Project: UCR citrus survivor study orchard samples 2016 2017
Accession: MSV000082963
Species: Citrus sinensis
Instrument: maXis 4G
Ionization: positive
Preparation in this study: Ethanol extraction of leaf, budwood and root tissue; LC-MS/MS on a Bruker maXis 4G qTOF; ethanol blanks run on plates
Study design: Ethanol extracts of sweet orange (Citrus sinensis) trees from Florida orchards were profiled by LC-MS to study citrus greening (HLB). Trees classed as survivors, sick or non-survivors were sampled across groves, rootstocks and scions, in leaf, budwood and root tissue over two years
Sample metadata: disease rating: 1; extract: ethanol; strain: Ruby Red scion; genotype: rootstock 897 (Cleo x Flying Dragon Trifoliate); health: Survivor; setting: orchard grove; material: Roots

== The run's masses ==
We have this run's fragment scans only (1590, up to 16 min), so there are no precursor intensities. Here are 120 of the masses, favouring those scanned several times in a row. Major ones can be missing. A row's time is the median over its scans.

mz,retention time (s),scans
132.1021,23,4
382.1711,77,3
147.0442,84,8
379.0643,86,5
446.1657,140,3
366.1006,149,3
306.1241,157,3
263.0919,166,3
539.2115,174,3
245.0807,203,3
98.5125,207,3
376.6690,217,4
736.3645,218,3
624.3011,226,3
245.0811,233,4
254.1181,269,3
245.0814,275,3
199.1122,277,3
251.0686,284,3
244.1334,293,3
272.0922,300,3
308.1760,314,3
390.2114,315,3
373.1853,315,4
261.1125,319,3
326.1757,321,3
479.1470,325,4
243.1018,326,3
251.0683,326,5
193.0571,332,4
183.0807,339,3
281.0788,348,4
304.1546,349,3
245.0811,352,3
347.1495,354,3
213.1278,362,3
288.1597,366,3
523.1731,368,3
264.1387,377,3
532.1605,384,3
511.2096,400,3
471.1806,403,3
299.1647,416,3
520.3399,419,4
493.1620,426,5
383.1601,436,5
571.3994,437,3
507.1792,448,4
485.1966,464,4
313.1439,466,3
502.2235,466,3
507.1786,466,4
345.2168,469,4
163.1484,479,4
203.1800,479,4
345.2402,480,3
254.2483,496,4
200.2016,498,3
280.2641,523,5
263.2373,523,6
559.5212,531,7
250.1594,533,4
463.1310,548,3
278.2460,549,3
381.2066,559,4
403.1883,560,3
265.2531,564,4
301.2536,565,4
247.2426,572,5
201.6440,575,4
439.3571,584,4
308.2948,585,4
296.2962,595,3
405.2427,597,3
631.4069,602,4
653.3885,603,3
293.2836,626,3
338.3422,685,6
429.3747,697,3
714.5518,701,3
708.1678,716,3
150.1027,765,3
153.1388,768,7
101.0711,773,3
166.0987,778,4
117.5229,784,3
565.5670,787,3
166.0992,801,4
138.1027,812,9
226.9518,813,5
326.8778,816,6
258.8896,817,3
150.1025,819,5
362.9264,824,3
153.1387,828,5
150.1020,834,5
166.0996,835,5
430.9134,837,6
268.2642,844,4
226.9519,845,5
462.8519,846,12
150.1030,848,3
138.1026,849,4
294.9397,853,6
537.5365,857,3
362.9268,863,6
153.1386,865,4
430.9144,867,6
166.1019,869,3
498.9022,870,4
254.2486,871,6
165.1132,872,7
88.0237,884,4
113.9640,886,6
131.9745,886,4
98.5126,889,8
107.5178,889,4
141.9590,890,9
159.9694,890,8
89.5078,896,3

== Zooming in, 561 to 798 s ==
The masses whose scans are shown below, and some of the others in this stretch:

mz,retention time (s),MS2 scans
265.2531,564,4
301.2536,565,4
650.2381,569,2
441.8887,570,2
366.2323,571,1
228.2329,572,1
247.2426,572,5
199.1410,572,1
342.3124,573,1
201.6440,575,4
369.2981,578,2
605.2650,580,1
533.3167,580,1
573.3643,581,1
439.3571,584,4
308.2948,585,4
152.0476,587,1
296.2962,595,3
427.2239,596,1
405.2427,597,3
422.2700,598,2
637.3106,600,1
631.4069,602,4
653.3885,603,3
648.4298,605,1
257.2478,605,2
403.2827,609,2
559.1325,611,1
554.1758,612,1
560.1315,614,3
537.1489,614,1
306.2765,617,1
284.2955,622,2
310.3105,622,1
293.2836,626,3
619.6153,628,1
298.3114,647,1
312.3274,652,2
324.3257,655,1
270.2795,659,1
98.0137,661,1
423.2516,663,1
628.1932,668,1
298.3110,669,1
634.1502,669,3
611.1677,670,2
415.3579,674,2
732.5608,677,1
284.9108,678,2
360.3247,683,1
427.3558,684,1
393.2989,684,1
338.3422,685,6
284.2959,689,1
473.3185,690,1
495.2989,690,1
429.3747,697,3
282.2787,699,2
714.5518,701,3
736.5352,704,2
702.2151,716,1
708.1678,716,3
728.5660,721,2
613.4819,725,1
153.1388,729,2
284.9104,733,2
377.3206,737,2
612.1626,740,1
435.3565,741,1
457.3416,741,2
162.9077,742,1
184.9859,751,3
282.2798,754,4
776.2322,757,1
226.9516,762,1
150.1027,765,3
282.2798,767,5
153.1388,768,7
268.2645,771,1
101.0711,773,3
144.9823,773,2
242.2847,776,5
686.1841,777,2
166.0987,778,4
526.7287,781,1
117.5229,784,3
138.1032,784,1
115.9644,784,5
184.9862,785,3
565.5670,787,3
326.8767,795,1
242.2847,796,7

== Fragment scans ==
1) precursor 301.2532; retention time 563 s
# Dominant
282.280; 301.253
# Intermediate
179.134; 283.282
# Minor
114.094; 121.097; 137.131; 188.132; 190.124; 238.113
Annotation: Unknown.

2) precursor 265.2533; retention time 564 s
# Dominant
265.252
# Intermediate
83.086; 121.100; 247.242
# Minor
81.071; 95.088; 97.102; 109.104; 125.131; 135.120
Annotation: Ion formula C18H33O+; adduct and structure open. Estimated probability 1.00.
Peak assignments: 265.252 = C18H33O+ (precursor); 247.242 = C18H31+ loss of H2O; 121.100 = C9H13+ loss of C9H20O; 97.102 = C7H13+ loss of C11H20O; 83.086 = C6H11+ loss of C12H22O; 81.071 = C6H9+ loss of C12H24O

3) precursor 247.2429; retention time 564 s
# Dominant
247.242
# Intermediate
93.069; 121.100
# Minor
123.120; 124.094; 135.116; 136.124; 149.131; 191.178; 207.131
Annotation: Ion formula probably C18H31+.

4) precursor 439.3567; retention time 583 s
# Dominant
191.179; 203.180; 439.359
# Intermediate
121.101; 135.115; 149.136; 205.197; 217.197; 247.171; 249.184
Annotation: Ion formula C30H47O2+; adduct and structure open. Estimated probability 1.00.
Peak assignments: 439.359 = C30H47O2+ (precursor); 249.184 = C16H25O2+ loss of C14H22; 205.197 = C15H25+; 203.180 = C15H23+; 191.179 = C14H23+; 121.101 = C9H13+

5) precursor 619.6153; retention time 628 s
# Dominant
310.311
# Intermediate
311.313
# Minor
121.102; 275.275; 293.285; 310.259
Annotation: Ion formula C40H79N2O2+; adduct and structure open. Estimated probability 0.95.
Peak assignments: 310.311 = C20H40NO+; 293.285 = C20H37O+

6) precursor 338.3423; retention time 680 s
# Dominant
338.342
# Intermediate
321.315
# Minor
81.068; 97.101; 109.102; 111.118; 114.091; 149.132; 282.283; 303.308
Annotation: [M+H]+ of FA 22:1 amide, C22H43NO. Estimated probability 0.93.
Peak assignments: 338.342 = C22H44NO+ (precursor); 321.315 = C22H41O+ loss of NH3; 149.132 = C11H17+; 114.091 = C6H12NO+; 111.118 = C8H15+; 109.102 = C8H13+; 97.101 = C7H13+

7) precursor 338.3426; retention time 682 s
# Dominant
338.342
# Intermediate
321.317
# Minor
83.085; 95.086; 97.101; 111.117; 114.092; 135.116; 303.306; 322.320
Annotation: Lipid FA 22:1 amide (C22H43NO, [M+H]+), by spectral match.
Peak assignments: 338.342 = C22H44NO+ (precursor); 321.317 = C22H41O+ loss of NH3; 303.306 = C22H39+ loss of H2O + NH3; 135.116 = C10H15+; 114.092 = C6H12NO+; 111.117 = C8H15+; 97.101 = C7H13+; 95.086 = C7H11+; 83.085 = C6H11+

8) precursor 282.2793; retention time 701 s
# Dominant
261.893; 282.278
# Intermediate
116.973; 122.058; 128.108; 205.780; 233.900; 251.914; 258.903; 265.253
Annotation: Ion formula probably C18H36NO+. Some main peaks are unassigned, so the spectrum may be mixed.

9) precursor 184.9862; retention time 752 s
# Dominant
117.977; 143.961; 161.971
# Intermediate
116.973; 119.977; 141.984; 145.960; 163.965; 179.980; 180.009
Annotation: Likely inorganic or metal-containing ion. Estimated probability 0.80.

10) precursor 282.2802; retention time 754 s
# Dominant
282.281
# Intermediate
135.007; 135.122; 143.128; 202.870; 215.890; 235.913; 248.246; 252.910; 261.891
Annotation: Ion formula probably C18H36NO+. This scan alone may not settle the call. Some main peaks are unassigned, so the spectrum may be mixed.

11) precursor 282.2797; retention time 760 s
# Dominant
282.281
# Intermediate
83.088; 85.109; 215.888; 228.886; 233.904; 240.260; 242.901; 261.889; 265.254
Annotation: Ion formula probably C18H36NO+. Some main peaks are unassigned, so the spectrum may be mixed.

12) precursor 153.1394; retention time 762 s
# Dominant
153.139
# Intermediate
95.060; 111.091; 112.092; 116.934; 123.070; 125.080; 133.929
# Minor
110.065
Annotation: Ion formula probably C9H17N2+. This scan alone may not settle the call.

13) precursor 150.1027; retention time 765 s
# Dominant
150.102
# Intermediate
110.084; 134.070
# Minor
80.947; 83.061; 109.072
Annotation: Ion formula C8H12N3+; adduct and structure open. Estimated probability 0.97.
Peak assignments: 150.102 = C8H12N3+ (precursor); 134.070 = C7H8N3+ loss of CH4; 83.061 = C4H7N2+ loss of C4H5N

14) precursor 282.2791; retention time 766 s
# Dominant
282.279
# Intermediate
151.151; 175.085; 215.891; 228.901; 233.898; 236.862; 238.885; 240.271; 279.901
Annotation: Ion formula probably C18H36NO+.

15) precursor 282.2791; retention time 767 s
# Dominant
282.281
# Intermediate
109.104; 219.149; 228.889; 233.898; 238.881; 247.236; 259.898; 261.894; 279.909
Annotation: Ion formula probably C18H36NO+.

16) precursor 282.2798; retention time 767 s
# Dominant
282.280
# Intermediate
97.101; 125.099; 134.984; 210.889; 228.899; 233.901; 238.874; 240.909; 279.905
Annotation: Ion formula probably C18H36NO+. This scan alone may not settle the call. Some main peaks are unassigned, so the spectrum may be mixed.

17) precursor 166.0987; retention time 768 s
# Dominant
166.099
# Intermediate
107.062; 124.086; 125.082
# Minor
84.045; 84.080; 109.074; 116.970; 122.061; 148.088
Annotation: Ion formula probably C8H12N3O+. This scan alone may not settle the call. Estimated probability 0.61.
Peak assignments: 166.099 = C8H12N3O+ (precursor); 148.088 = C8H10N3+ loss of H2O; 124.086 = C6H10N3+ loss of C2H2O; 122.061 = C7H8NO+ loss of CH4N2; 84.080 = C5H10N+ loss of C3H2N2O; 84.045 = C4H6NO+ loss of C4H6N2

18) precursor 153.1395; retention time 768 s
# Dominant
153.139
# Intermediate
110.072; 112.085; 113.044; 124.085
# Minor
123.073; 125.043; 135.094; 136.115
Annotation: Ion formula probably C9H17N2+. This scan alone may not settle the call.

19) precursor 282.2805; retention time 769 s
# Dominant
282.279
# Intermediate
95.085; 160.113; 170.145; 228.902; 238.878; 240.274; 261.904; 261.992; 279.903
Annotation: Ion formula probably C18H36NO+. This scan alone may not settle the call. Some main peaks are unassigned, so the spectrum may be mixed.

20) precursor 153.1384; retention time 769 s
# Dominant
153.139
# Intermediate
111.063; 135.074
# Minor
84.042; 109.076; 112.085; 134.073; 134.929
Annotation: Ion formula probably C9H17N2+.

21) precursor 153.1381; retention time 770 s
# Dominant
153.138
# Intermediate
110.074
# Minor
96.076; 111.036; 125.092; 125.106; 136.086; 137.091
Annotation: Ion formula probably C9H17N2+.

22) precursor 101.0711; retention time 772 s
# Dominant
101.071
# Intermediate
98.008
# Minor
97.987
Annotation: Ion formula C4H9N2O+; adduct and structure open. This scan alone may not settle the call.

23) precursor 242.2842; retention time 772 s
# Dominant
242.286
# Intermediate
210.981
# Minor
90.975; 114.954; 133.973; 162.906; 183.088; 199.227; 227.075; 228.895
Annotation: Ion formula probably C16H36N+.

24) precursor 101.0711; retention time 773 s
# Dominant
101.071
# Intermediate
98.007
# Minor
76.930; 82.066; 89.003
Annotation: Ion formula probably C4H9N2O+.

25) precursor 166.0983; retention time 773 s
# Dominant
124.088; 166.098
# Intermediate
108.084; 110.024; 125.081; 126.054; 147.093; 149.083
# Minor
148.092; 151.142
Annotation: Ion formula probably C8H12N3O+. This scan alone may not settle the call.

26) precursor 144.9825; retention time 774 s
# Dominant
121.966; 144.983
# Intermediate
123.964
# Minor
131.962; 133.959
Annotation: Likely inorganic or metal-containing ion. Estimated probability 0.80.

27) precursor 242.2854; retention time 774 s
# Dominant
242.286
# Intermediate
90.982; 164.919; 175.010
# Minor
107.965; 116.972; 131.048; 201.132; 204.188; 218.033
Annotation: Ion formula probably C16H36N+. This scan alone may not settle the call.

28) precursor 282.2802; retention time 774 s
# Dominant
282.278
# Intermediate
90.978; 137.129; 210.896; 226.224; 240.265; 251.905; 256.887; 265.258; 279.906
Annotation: Ion formula probably C18H36NO+.

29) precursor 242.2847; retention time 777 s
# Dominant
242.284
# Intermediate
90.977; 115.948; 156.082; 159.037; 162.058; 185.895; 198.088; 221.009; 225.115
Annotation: Ion formula probably C16H36N+.

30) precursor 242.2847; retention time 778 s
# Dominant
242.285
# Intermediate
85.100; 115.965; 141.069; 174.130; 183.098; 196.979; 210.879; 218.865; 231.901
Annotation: Ion formula probably C16H36N+.

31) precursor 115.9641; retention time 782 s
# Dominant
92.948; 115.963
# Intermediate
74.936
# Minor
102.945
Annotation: Likely inorganic or metal-containing ion. Estimated probability 0.80.

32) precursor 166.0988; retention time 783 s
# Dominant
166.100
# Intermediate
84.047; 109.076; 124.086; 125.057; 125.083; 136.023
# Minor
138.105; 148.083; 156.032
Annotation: Formula candidates: C8H12N3O+, score 0.10. Small ions: 109.076 C6H9N2+.

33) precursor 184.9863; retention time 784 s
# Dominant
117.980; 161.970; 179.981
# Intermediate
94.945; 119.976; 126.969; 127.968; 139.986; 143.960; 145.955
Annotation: Likely inorganic or metal-containing ion. Estimated probability 0.80.

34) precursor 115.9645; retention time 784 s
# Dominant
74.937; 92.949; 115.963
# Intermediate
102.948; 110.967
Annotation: Likely inorganic or metal-containing ion. This scan alone may not settle the call. Estimated probability 0.78.

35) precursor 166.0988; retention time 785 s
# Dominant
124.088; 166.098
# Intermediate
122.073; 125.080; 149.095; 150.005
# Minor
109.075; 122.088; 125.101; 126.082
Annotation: Ion formula probably C8H12N3O+. This scan alone may not settle the call.

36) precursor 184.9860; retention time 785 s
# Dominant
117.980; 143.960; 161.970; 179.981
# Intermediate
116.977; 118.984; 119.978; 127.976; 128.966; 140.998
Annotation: Likely inorganic or metal-containing ion. Estimated probability 0.80.

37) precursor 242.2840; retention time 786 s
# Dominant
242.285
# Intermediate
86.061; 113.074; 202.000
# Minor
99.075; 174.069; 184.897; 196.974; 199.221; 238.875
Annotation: Ion formula probably C16H36N+.

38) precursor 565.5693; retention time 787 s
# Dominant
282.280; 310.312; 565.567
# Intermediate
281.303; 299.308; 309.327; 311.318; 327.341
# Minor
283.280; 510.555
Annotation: [M+H]+ of C36H72N2O2; probably N-[2-(hexadecanoylamino)ethyl]octadecanamide, CCCCCCCCCCCCCCCCCC(=O)NCCNC(=O)CCCCCCCCCCCCCCC or a near isomer. This scan alone may not settle the call. Estimated probability 0.74.
Peak assignments: 565.567 = C36H73N2O2+ (precursor); 310.312 = C20H40NO+; 309.327 = C20H41N2+; 282.280 = C18H36NO+

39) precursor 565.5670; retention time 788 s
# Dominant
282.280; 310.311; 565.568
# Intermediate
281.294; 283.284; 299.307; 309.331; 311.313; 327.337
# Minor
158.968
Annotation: [M+H]+ of C36H72N2O2; probably N-[2-(hexadecanoylamino)ethyl]octadecanamide, CCCCCCCCCCCCCCCCCC(=O)NCCNC(=O)CCCCCCCCCCCCCCC or a near isomer. Estimated probability 0.72.
Peak assignments: 565.568 = C36H73N2O2+ (precursor); 327.337 = C20H43N2O+; 310.311 = C20H40NO+; 299.307 = C18H39N2O+; 282.280 = C18H36NO+; 281.294 = C18H37N2+

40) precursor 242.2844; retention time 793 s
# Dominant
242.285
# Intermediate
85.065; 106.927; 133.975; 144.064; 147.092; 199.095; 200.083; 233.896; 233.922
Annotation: Ion formula probably C16H36N+.

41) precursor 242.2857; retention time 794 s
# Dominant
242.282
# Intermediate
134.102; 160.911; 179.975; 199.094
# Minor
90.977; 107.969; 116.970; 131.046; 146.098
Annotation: Ion formula C16H36N+; adduct and structure open. This scan alone may not settle the call.

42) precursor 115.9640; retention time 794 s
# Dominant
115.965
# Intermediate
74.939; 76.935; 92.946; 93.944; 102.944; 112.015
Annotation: Likely inorganic or metal-containing ion. Estimated probability 0.80.

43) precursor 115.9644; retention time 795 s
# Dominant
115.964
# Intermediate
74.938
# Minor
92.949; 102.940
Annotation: Likely inorganic or metal-containing ion. Estimated probability 0.80.

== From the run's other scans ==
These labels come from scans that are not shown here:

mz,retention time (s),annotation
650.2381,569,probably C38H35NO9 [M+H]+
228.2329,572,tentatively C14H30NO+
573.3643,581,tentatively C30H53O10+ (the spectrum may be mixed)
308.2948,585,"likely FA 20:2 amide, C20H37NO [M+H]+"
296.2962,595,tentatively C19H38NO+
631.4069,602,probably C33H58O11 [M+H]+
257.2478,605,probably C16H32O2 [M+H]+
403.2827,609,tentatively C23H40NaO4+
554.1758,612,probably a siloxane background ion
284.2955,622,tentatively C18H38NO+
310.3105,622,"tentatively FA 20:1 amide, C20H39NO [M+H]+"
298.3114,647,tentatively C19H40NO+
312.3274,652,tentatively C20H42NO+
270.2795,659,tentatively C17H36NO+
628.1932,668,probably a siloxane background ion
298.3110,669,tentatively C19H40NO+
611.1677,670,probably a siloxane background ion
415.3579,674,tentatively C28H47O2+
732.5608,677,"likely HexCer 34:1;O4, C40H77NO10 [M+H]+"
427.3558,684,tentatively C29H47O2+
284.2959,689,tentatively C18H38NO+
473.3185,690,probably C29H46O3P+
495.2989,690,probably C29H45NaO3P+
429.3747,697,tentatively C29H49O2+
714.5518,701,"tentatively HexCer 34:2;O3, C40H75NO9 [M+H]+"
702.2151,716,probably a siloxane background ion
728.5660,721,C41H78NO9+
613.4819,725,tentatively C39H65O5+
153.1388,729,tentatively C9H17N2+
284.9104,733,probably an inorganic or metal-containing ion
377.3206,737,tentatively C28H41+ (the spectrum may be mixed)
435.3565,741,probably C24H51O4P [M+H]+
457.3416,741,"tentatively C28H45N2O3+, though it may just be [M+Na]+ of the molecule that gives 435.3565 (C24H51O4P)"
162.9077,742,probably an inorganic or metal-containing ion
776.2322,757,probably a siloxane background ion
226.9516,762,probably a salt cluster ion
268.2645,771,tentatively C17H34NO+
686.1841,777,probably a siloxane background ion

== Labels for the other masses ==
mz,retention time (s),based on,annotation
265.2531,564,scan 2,C18H33O+
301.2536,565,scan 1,unlabelled
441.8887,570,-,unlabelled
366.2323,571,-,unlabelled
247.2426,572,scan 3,tentatively C18H31+
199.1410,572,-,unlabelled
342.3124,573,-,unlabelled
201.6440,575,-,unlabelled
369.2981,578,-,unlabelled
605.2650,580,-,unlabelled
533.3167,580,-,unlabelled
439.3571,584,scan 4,C30H47O2+
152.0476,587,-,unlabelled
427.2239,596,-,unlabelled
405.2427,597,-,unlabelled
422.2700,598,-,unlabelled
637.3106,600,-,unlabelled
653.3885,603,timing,probably [M+Na]+ of the molecule that gives 631.4069 (C33H58O11)
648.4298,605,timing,probably [M+NH4]+ of the molecule that gives 631.4069 (C33H58O11)
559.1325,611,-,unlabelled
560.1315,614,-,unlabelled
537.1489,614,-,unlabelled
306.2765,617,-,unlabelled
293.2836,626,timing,probably [M+H-NH3]+ of the molecule that gives 310.3105 (tentatively FA 20:1 amide)
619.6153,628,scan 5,C40H79N2O2+
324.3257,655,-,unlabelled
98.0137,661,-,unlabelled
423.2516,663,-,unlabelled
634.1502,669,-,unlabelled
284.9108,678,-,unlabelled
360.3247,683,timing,"probably [M+Na]+ of the molecule that gives 338.3422 (FA 22:1 amide), usually a lab contaminant"
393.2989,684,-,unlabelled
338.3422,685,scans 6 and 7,"FA 22:1 amide, C22H43NO [M+H]+, usually a lab contaminant"
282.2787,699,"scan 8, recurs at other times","tentatively C18H36NO+ (the spectrum may be mixed) (perhaps background, or a peak's tail)"
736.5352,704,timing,probably [M+Na]+ of the molecule that gives 714.5518 (tentatively HexCer 34:2;O3)
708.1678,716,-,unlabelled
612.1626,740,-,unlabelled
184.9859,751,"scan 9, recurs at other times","probably an inorganic or metal-containing ion (perhaps background, or a peak's tail)"
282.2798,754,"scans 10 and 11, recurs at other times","tentatively C18H36NO+ (the spectrum may be mixed) (perhaps background, or a peak's tail)"
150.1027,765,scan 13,C8H12N3+
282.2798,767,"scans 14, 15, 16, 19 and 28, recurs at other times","tentatively C18H36NO+ (perhaps background, or a peak's tail)"
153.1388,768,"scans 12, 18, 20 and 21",tentatively C9H17N2+
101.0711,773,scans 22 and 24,probably C4H9N2O+
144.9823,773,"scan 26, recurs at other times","probably an inorganic or metal-containing ion (perhaps background, or a peak's tail)"
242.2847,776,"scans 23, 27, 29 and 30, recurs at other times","tentatively C16H36N+ (perhaps background, or a peak's tail)"
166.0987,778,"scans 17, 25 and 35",tentatively C8H12N3O+
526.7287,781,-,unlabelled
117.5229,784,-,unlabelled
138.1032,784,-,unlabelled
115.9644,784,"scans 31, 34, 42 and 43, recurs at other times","probably an inorganic or metal-containing ion (perhaps background, or a peak's tail)"
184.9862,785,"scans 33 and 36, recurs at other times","probably an inorganic or metal-containing ion (perhaps background, or a peak's tail)"
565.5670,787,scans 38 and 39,"likely N-[2-(hexadecanoylamino)ethyl]octadecanamide or an isomer, C36H72N2O2 [M+H]+, usually a lab contaminant"
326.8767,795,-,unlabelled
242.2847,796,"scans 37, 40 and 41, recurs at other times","tentatively C16H36N+ (perhaps background, or a peak's tail)"

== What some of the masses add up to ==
- At 602 s, 3 masses probably come from one molecule, C33H58O11: 631.4069 [M+H]+, 653.3885 [M+Na]+ and 648.4298 [M+NH4]+.
- At 622 s, 2 masses probably come from one molecule, tentatively FA 20:1 amide (C20H39NO): 310.3105 [M+H]+ and 293.2836 [M+H-NH3]+.
- At 685 s, 2 masses probably come from one molecule, FA 22:1 amide (C22H43NO), usually a lab contaminant: 338.3422 [M+H]+ and 360.3247 [M+Na]+.
- At 701 s, 2 masses probably come from one molecule, tentatively HexCer 34:2;O3 (C40H75NO9): 714.5518 [M+H]+ and 736.5352 [M+Na]+.